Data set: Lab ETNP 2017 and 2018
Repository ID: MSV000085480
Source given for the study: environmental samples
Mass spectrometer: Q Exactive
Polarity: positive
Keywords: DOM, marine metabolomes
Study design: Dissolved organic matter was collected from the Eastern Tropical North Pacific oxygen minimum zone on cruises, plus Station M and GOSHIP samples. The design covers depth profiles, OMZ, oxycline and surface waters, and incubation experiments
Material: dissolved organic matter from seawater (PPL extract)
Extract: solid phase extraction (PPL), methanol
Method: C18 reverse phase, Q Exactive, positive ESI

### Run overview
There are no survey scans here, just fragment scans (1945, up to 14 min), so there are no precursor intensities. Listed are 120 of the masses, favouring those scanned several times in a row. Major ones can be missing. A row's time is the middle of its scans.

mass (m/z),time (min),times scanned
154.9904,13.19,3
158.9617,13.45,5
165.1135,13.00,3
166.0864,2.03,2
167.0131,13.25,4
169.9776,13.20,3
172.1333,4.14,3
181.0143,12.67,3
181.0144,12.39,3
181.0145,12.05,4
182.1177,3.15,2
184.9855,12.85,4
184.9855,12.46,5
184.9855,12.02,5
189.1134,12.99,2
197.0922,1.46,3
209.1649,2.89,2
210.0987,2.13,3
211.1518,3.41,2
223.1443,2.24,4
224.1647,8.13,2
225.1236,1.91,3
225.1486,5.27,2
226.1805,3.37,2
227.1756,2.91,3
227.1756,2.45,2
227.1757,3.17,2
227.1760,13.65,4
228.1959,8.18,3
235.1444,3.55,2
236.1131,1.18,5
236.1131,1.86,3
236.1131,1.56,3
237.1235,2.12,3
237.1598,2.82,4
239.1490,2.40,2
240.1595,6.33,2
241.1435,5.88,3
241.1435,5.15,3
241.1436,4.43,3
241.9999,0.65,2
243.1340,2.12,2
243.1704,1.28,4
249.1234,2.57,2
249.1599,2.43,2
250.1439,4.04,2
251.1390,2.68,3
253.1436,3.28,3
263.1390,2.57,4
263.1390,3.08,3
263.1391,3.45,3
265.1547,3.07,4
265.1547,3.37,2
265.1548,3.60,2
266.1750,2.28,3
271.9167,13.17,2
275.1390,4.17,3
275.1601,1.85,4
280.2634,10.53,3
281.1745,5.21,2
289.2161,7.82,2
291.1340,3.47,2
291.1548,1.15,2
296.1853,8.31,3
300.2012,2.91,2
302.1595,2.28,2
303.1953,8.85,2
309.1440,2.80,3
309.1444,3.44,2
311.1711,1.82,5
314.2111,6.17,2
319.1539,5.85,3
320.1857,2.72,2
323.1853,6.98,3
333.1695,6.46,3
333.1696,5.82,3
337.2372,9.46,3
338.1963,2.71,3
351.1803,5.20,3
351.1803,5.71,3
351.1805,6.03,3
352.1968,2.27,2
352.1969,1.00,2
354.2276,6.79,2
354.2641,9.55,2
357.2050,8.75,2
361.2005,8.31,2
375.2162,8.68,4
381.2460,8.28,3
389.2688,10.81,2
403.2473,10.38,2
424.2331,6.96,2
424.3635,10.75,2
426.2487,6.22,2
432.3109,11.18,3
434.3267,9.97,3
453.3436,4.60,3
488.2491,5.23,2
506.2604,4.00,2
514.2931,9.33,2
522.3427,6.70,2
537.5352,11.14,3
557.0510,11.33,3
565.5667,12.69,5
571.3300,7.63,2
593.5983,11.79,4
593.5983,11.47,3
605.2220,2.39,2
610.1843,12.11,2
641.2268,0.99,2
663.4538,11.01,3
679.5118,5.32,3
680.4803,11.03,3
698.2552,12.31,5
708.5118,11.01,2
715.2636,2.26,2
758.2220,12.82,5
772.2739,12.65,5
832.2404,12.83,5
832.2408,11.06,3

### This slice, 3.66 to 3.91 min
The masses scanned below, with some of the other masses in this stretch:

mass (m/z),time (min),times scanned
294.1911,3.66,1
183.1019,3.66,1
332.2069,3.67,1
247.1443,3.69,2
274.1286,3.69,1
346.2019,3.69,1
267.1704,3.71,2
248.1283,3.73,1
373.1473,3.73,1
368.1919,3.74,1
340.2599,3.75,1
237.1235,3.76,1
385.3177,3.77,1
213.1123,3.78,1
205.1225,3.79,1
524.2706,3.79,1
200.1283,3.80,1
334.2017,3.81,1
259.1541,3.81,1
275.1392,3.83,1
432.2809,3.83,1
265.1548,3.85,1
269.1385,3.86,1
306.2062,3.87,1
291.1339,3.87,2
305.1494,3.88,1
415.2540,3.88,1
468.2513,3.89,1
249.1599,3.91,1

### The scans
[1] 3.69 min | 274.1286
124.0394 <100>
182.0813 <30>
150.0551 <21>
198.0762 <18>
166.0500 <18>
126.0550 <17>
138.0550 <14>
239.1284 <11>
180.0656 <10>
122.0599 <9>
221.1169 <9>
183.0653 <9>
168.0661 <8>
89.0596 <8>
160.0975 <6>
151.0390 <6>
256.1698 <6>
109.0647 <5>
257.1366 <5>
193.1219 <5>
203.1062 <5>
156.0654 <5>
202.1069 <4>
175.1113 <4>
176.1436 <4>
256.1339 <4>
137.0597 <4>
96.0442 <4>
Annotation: Ion C12H20NO6+, likely [M+H]+ of C12H19NO6; structure open.
Peak assignments:
- 89.0596 = C4H9O2+
- 109.0647 = C7H9O+
- 122.0599 = C7H8NO+
- 124.0394 = C6H6NO2+
- 126.0550 = C6H8NO2+
- 138.0550 = C7H8NO2+
- 150.0551 = C8H8NO2+
- 156.0654 = C7H10NO3+
- 160.0975 = C7H14NO3+
- 168.0661 = C8H10NO3+
- 180.0656 = C9H10NO3+
- 182.0813 = C9H12NO3+ loss of C3H8O3
- 183.0653 = C9H11O4+ loss of C3H9NO2
- 198.0762 = C9H12NO4+ loss of C3H8O2
- 202.1069 = C9H16NO4+ loss of C3H4O2

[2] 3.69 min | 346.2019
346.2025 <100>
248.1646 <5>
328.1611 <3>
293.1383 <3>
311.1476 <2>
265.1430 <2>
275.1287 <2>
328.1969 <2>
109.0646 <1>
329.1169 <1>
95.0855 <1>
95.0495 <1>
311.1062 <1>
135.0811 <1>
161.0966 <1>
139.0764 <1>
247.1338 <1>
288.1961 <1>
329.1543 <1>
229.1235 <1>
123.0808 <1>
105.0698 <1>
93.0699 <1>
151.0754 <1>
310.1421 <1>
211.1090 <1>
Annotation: Low-mass fragments fit 135.0811 C9H11O+, 123.0808 C8H11O+, 109.0646 C7H9O+, 105.0698 C8H9+, 95.0855 C7H11+, 95.0495 C6H7O+, 93.0699 C7H9+. No confident formula. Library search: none.

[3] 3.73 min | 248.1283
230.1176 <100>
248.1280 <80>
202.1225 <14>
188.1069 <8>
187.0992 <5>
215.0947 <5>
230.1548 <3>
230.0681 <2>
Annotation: Ion formula C14H18NO3+; adduct and structure open.
Peak assignments:
- 188.1069 = C12H14NO+ loss of C2H4O2
- 202.1225 = C13H16NO+ loss of CH2O2
- 230.1176 = C14H16NO2+ loss of H2O
- 248.1280 = C14H18NO3+ (precursor)

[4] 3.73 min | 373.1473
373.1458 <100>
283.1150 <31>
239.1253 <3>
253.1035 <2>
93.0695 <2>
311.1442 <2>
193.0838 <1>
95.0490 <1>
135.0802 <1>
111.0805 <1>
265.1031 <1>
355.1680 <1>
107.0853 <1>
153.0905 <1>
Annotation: Low-mass fragments fit 93.0695 C7H9+. Formula candidates: C15H26NaO9+, score 0.42. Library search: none.

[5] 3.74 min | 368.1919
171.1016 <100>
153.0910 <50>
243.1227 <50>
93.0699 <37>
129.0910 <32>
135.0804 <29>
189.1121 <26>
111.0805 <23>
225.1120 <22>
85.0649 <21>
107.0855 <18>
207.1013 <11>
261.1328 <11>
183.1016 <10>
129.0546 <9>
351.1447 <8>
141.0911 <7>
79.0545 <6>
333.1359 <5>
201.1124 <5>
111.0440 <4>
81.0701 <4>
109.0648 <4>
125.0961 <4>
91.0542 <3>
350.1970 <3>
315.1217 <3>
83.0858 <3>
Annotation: Ion formula probably C15H30NO9+.
Peak assignments:
- 79.0545 = C6H7+
- 85.0649 = C5H9O+
- 93.0699 = C7H9+
- 107.0855 = C8H11+
- 111.0805 = C7H11O+
- 129.0546 = C6H9O3+
- 129.0910 = C7H13O2+
- 135.0804 = C9H11O+
- 141.0911 = C8H13O2+
- 153.0910 = C9H13O2+
- 171.1016 = C9H15O3+
- 183.1016 = C10H15O3+
- 189.1121 = C9H17O4+
- 201.1124 = C10H17O4+
- 207.1013 = C12H15O3+
- 225.1120 = C12H17O4+
- 243.1227 = C12H19O5+
- 261.1328 = C12H21O6+

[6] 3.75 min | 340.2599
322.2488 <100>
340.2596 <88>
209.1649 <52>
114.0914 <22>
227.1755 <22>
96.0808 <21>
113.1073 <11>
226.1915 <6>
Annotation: Ion formula C18H34N3O3+; adduct and structure open. Likely class: Lactams.
Peak assignments:
- 96.0808 = C6H10N+
- 113.1073 = C6H13N2+
- 114.0914 = C6H12NO+
- 209.1649 = C12H21N2O+
- 226.1915 = C12H24N3O+
- 227.1755 = C12H23N2O2+
- 322.2488 = C18H32N3O2+ loss of H2O
- 340.2596 = C18H34N3O3+ (precursor)

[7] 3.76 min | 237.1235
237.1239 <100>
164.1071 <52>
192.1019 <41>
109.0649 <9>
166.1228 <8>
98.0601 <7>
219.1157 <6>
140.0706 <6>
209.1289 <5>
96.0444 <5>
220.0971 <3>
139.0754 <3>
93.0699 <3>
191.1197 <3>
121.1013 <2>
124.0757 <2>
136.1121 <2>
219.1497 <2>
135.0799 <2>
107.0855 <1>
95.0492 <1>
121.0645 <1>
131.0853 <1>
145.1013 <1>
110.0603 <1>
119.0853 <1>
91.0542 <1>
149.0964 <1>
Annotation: Ion formula C12H17N2O3+; adduct and structure open.
Peak assignments:
- 93.0699 = C7H9+
- 96.0444 = C5H6NO+
- 98.0601 = C5H8NO+
- 109.0649 = C7H9O+
- 124.0757 = C7H10NO+
- 139.0754 = C8H11O2+ loss of C4H6N2O
- 140.0706 = C7H10NO2+ loss of C5H7NO
- 164.1071 = C10H14NO+ loss of C2H3NO2
- 166.1228 = C10H16NO+ loss of C2HNO2
- 192.1019 = C11H14NO2+ loss of CH3NO
- 209.1289 = C11H17N2O2+ loss of CO
- 220.0971 = C12H14NO3+ loss of NH3
- 237.1239 = C12H17N2O3+ (precursor)

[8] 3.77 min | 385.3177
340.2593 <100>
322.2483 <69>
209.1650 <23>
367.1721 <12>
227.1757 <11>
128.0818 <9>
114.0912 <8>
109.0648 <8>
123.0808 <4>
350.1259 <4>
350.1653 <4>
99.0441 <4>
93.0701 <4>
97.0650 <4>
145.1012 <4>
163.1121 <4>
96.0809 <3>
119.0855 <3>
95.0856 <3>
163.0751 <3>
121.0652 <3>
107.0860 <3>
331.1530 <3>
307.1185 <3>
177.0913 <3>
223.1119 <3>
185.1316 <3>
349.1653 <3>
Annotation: Losses from the precursor: C2H7N to 340.2593. Low-mass fragments fit 128.0818 C5H10N3O+, 114.0912 C6H12NO+, 109.0648 C7H9O+. Formula candidates: C20H41N4O3+, score 0.35. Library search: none.

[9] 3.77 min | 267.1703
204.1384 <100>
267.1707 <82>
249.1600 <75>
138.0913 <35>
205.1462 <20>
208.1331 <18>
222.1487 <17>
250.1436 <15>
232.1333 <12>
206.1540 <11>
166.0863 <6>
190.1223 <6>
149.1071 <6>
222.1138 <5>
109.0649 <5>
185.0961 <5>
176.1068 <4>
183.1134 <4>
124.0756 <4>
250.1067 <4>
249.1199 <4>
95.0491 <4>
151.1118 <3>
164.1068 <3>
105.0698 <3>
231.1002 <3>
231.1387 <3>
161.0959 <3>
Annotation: Ion formula C14H23N2O3+; adduct and structure open.
Peak assignments:
- 109.0649 = C7H9O+
- 124.0756 = C7H10NO+
- 138.0913 = C8H12NO+
- 149.1071 = C9H13N2+
- 166.0863 = C9H12NO2+
- 176.1068 = C11H14NO+ loss of C3H9NO2
- 183.1134 = C9H15N2O2+ loss of C5H8O
- 185.0961 = C13H13O+
- 190.1223 = C12H16NO+ loss of C2H7NO2
- 204.1384 = C13H18NO+ loss of CH5NO2
- 205.1462 = C13H19NO+•
- 206.1540 = C13H20NO+ loss of CH3NO2
- 208.1331 = C12H18NO2+ loss of C2H5NO
- 222.1487 = C13H20NO2+ loss of CH3NO
- 232.1333 = C14H18NO2+ loss of H2O + NH3
- 249.1600 = C14H21N2O2+ loss of H2O
- 250.1436 = C14H20NO3+ loss of NH3
- 267.1707 = C14H23N2O3+ (precursor)

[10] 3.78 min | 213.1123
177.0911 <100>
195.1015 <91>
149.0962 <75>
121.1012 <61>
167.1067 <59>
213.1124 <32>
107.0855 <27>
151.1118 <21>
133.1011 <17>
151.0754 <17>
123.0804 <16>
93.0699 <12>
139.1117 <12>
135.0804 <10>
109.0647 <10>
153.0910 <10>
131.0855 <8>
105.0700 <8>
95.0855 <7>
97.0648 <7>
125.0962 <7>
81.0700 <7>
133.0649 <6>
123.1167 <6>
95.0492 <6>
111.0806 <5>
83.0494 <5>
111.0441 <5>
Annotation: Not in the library, but it fragments like 7,8-dihydroxy-3,5,7-trimethyl-8,8a-dihydro-1H-isochromen-6(7H)-one (CC1=CC2=C(C)C(=O)C(C)(O)C(O)C2CO1) offset by -12.0000 = -C. (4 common, 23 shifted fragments) Likely C11H16O4, observed as [M+H]+. Treat the relationship as a lead only.
Peak assignments:
- 81.0700 = C6H9+
- 83.0494 = C5H7O+
- 93.0699 = C7H9+
- 95.0492 = C6H7O+
- 95.0855 = C7H11+
- 97.0648 = C6H9O+
- 105.0700 = C8H9+
- 107.0855 = C8H11+
- 109.0647 = C7H9O+
- 111.0806 = C7H11O+
- 123.0804 = C8H11O+ loss of C3H6O3
- 125.0962 = C8H13O+ loss of C3H4O3
- 131.0855 = C10H11+
- 133.0649 = C9H9O+
- 135.0804 = C9H11O+ loss of C2H6O3
- 139.1117 = C9H15O+ loss of C2H2O3
- 149.0962 = C10H13O+ loss of CH2O2 + H2O
- 151.0754 = C9H11O2+ loss of C2H6O2
- 151.1118 = C10H15O+ loss of CH2O3
- 153.0910 = C9H13O2+ loss of C2H4O2
- 167.1067 = C10H15O2+ loss of CH2O2
- 177.0911 = C11H13O2+ loss of 2 H2O
- 195.1015 = C11H15O3+ loss of H2O
- 213.1124 = C11H17O4+ (precursor)

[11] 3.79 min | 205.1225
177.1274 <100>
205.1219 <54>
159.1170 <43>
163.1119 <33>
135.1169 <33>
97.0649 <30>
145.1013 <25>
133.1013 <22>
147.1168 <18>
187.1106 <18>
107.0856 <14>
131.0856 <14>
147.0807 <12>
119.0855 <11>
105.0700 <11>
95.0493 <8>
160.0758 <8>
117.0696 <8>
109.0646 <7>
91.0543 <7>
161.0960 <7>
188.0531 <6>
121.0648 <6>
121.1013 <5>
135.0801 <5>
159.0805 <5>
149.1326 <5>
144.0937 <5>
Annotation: Ion formula C13H17O2+; adduct and structure open.
Peak assignments:
- 91.0543 = C7H7+
- 95.0493 = C6H7O+
- 97.0649 = C6H9O+
- 105.0700 = C8H9+
- 107.0856 = C8H11+ loss of C5H6O2
- 109.0646 = C7H9O+ loss of C6H8O
- 117.0696 = C9H9+ loss of C4H8O2
- 119.0855 = C9H11+ loss of C4H6O2
- 121.0648 = C8H9O+ loss of C5H8O
- 131.0856 = C10H11+ loss of C3H6O2
- 135.0801 = C9H11O+ loss of C4H6O
- 135.1169 = C10H15+ loss of C3H2O2
- 147.0807 = C10H11O+ loss of C3H6O
- 147.1168 = C11H15+ loss of C2H2O2
- 149.1326 = C11H17+ loss of C2O2
- 159.0805 = C11H11O+ loss of C2H6O
- 161.0960 = C11H13O+ loss of C2H4O
- 163.1119 = C11H15O+ loss of C2H2O
- 177.1274 = C12H17O+ loss of CO
- 205.1219 = C13H17O2+ (precursor)

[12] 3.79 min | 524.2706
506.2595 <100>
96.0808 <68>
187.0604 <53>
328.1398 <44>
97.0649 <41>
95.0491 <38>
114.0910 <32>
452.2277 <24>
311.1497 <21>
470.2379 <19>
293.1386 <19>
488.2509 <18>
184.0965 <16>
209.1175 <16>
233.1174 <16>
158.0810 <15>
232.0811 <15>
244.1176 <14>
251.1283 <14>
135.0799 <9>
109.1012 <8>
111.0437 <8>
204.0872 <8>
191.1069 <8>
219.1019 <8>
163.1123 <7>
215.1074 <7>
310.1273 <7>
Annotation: Ion C23H42NO12+, likely [M+H]+ of C23H41NO12; structure open.
Peak assignments:
- 95.0491 = C6H7O+
- 96.0808 = C6H10N+
- 97.0649 = C6H9O+
- 109.1012 = C8H13+
- 111.0437 = C6H7O2+
- 114.0910 = C6H12NO+
- 135.0799 = C9H11O+
- 158.0810 = C7H12NO3+
- 163.1123 = C11H15O+
- 184.0965 = C9H14NO3+
- 187.0604 = C8H11O5+
- 191.1069 = C12H15O2+
- 204.0872 = C8H14NO5+
- 209.1175 = C12H17O3+
- 215.1074 = C14H15O2+
- 219.1019 = C13H15O3+
- 232.0811 = C9H14NO6+
- 233.1174 = C14H17O3+
- 244.1176 = C11H18NO5+
- 251.1283 = C14H19O4+
- 452.2277 = C23H34NO8+
- 470.2379 = C23H36NO9+ loss of 3 H2O
- 488.2509 = C23H38NO10+ loss of 2 H2O
- 506.2595 = C23H40NO11+ loss of H2O

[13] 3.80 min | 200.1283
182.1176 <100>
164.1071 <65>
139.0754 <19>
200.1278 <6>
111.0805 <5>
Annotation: Ion formula C10H18NO3+; adduct and structure open.
Peak assignments:
- 111.0805 = C7H11O+ loss of C3H7NO2
- 139.0754 = C8H11O2+ loss of C2H7NO
- 164.1071 = C10H14NO+ loss of 2 H2O
- 182.1176 = C10H16NO2+ loss of H2O
- 200.1278 = C10H18NO3+ (precursor)

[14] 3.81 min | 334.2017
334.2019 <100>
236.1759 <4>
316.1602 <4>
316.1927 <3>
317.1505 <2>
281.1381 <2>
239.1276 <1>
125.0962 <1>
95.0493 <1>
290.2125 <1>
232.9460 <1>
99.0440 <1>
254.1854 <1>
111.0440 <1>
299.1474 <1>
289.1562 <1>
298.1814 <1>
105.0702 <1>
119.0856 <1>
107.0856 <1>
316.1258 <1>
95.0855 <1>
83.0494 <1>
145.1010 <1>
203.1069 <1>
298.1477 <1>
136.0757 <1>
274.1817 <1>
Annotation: Ion C19H28NO4+, likely [M+H]+ of C19H27NO4; structure open.

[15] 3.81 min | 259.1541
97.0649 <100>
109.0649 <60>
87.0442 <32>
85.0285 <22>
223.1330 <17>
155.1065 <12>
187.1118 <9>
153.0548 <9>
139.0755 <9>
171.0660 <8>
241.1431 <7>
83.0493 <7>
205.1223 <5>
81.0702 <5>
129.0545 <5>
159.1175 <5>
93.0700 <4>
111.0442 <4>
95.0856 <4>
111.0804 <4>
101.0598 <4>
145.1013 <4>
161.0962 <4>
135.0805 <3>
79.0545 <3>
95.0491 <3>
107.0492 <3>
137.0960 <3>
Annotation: Ion C13H23O5+, likely [M+H]+ of C13H22O5; structure open.
Peak assignments:
- 81.0702 = C6H9+
- 83.0493 = C5H7O+
- 85.0285 = C4H5O2+
- 87.0442 = C4H7O2+
- 93.0700 = C7H9+
- 97.0649 = C6H9O+
- 109.0649 = C7H9O+
- 111.0442 = C6H7O2+
- 129.0545 = C6H9O3+
- 139.0755 = C8H11O2+
- 155.1065 = C9H15O2+
- 171.0660 = C8H11O4+ loss of C5H12O
- 187.1118 = C13H15O+
- 205.1223 = C13H17O2+ loss of 3 H2O
- 223.1330 = C13H19O3+ loss of 2 H2O
- 241.1431 = C13H21O4+ loss of H2O

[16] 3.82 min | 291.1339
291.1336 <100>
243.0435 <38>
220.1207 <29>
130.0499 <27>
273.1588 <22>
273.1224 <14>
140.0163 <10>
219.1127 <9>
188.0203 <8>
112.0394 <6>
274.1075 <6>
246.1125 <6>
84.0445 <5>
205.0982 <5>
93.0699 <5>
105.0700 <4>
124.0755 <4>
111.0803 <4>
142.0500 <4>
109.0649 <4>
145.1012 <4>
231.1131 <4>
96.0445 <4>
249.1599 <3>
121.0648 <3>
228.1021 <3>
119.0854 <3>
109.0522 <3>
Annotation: Ion formula probably C15H19N2O4+.
Ranked candidates for C15H18N2O4 [M+H]+:
- O=C(O)CCC(NCCc1c[nH]c2ccccc12)C(=O)O, p=0.17
- none of these, p=0.83
Peak assignments:
- 84.0445 = C4H6NO+
- 93.0699 = C7H9+
- 96.0445 = C5H6NO+
- 105.0700 = C8H9+
- 109.0649 = C7H9O+
- 111.0803 = C7H11O+
- 112.0394 = C5H6NO2+
- 119.0854 = C9H11+
- 121.0648 = C8H9O+
- 124.0755 = C7H10NO+
- 130.0499 = C5H8NO3+
- 142.0500 = C6H8NO3+
- 219.1127 = C12H15N2O2+ loss of C3H4O2
- 220.1207 = C12H16N2O2+•
- 228.1021 = C14H14NO2+ loss of CH5NO2
- 231.1131 = C13H15N2O2+ loss of C2H4O2
- 246.1125 = C14H16NO3+ loss of CH3NO
- 273.1224 = C15H17N2O3+ loss of H2O
- 274.1075 = C15H16NO4+ loss of NH3
- 291.1336 = C15H19N2O4+ (precursor)

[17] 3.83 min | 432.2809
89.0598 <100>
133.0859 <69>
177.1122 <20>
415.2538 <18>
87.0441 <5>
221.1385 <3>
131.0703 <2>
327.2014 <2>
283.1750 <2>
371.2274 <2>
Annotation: [M+NH4]+ of C18H38O10, probably Nonaethylene glycol, OCCOCCOCCOCCOCCOCCOCCOCCOCCO. Likely class: Organooxygen compounds.
Ranked candidates for C18H38O10 [M+NH4]+:
- Nonaethylene glycol, OCCOCCOCCOCCOCCOCCOCCOCCOCCO, p=0.88
- none of these, p=0.12
Peak assignments:
- 87.0441 = C4H7O2+
- 89.0598 = C4H9O2+ (piece *CCOCCO)
- 177.1122 = C8H17O4+ (piece *CCOCCOCCOCCO)
- 415.2538 = C18H39O10+ loss of NH3

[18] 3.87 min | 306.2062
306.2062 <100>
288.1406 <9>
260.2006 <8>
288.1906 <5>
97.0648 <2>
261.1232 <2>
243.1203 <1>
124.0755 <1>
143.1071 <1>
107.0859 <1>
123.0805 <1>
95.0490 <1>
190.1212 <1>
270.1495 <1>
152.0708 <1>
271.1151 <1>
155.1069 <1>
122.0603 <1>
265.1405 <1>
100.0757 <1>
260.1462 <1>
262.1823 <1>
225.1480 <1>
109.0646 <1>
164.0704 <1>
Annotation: Ion C18H28NO3+, likely [M+H]+ of C18H27NO3; structure open.

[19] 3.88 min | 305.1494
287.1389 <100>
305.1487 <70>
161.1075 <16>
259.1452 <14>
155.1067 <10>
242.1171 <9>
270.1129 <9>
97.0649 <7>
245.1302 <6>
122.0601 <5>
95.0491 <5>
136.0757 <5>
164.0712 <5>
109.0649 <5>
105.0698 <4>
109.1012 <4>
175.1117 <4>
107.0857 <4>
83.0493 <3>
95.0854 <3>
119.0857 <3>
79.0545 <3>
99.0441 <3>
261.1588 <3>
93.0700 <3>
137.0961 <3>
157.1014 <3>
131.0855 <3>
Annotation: Ion formula C16H21N2O4+; adduct and structure open.
Peak assignments:
- 95.0491 = C6H7O+
- 97.0649 = C6H9O+
- 105.0698 = C8H9+
- 109.0649 = C7H9O+
- 109.1012 = C8H13+
- 122.0601 = C7H8NO+
- 136.0757 = C8H10NO+
- 155.1067 = C9H15O2+
- 161.1075 = C10H13N2+
- 164.0712 = C9H10NO2+
- 175.1117 = C12H15O+
- 242.1171 = C15H16NO2+ loss of CH5NO2
- 259.1452 = C15H19N2O2+ loss of CH2O2
- 270.1129 = C16H16NO3+ loss of H2O + NH3
- 287.1389 = C16H19N2O3+ loss of H2O
- 305.1487 = C16H21N2O4+ (precursor)

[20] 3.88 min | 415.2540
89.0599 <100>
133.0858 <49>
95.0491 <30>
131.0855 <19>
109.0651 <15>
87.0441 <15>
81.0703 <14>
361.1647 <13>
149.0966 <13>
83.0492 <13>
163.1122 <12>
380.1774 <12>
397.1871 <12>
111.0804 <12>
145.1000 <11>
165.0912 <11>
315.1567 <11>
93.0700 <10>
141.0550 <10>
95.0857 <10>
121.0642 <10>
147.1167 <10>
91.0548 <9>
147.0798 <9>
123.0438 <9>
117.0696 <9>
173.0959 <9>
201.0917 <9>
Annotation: Appears at about the same time as scan 17, and together they fit one molecule, C18H38O10, as [M+NH4]+ there and [M+H]+ here. Tentatively Nonaethylene glycol, OCCOCCOCCOCCOCCOCCOCCOCCOCCO or a related isomer (C18H38O10, [M+H]+).
Ranked candidates for C18H38O10 [M+H]+:
- Nonaethylene glycol, OCCOCCOCCOCCOCCOCCOCCOCCOCCO, p=0.43
- OCCOCCOCCOCC(COCCO)COCCOCCOCCO, p=0.05
- OCCOCCOCCOCCOCCOCC(O)CCC(CO)(CO)CO, p=0.04
- none of these, p=0.48
Peak assignments:
- 81.0703 = C6H9+
- 83.0492 = C5H7O+
- 87.0441 = C4H7O2+
- 89.0599 = C4H9O2+
- 91.0548 = C7H7+
- 93.0700 = C7H9+
- 95.0491 = C6H7O+
- 95.0857 = C7H11+
- 109.0651 = C7H9O+
- 111.0804 = C7H11O+
- 117.0696 = C9H9+
- 121.0642 = C8H9O+
- 123.0438 = C7H7O2+
- 131.0855 = C10H11+
- 141.0550 = C7H9O3+
- 147.0798 = C10H11O+
- 147.1167 = C11H15+
- 149.0966 = C10H13O+
- 163.1122 = C11H15O+
- 165.0912 = C10H13O2+
- 173.0959 = C12H13O+
- 201.0917 = C13H13O2+

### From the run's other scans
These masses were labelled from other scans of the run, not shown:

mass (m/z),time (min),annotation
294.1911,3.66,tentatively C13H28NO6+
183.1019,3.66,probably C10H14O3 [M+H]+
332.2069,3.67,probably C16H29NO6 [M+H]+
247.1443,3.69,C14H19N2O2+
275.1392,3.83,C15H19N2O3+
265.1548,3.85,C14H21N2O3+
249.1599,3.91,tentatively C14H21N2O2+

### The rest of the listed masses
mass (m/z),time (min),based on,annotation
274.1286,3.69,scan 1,probably C12H19NO6 [M+H]+
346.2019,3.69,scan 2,unknown
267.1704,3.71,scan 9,C14H23N2O3+
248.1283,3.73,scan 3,C14H18NO3+
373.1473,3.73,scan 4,unknown
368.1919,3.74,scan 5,tentatively C15H30NO9+
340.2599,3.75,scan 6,C18H34N3O3+
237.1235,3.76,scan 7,C12H17N2O3+
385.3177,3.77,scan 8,unknown
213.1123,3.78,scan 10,probably C11H16O4 [M+H]+
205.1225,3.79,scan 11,C13H17O2+
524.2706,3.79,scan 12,probably C23H41NO12 [M+H]+
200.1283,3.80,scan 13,C10H18NO3+
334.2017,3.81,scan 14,probably C19H27NO4 [M+H]+
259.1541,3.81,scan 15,probably C13H22O5 [M+H]+
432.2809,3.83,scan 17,"likely Nonaethylene glycol, C18H38O10 [M+NH4]+, usually a lab contaminant"
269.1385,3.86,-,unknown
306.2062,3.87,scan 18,probably C18H27NO3 [M+H]+
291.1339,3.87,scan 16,tentatively C15H19N2O4+
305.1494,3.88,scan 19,C16H21N2O4+
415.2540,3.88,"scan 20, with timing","probably [M+H]+ of the molecule that gives 432.2809 (likely Nonaethylene glycol), usually a lab contaminant"
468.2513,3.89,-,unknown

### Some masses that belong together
- At 3.83 min, 2 masses probably come from one molecule, likely Nonaethylene glycol (C18H38O10), usually a lab contaminant: 432.2809 [M+NH4]+ and 415.2540 [M+H]+.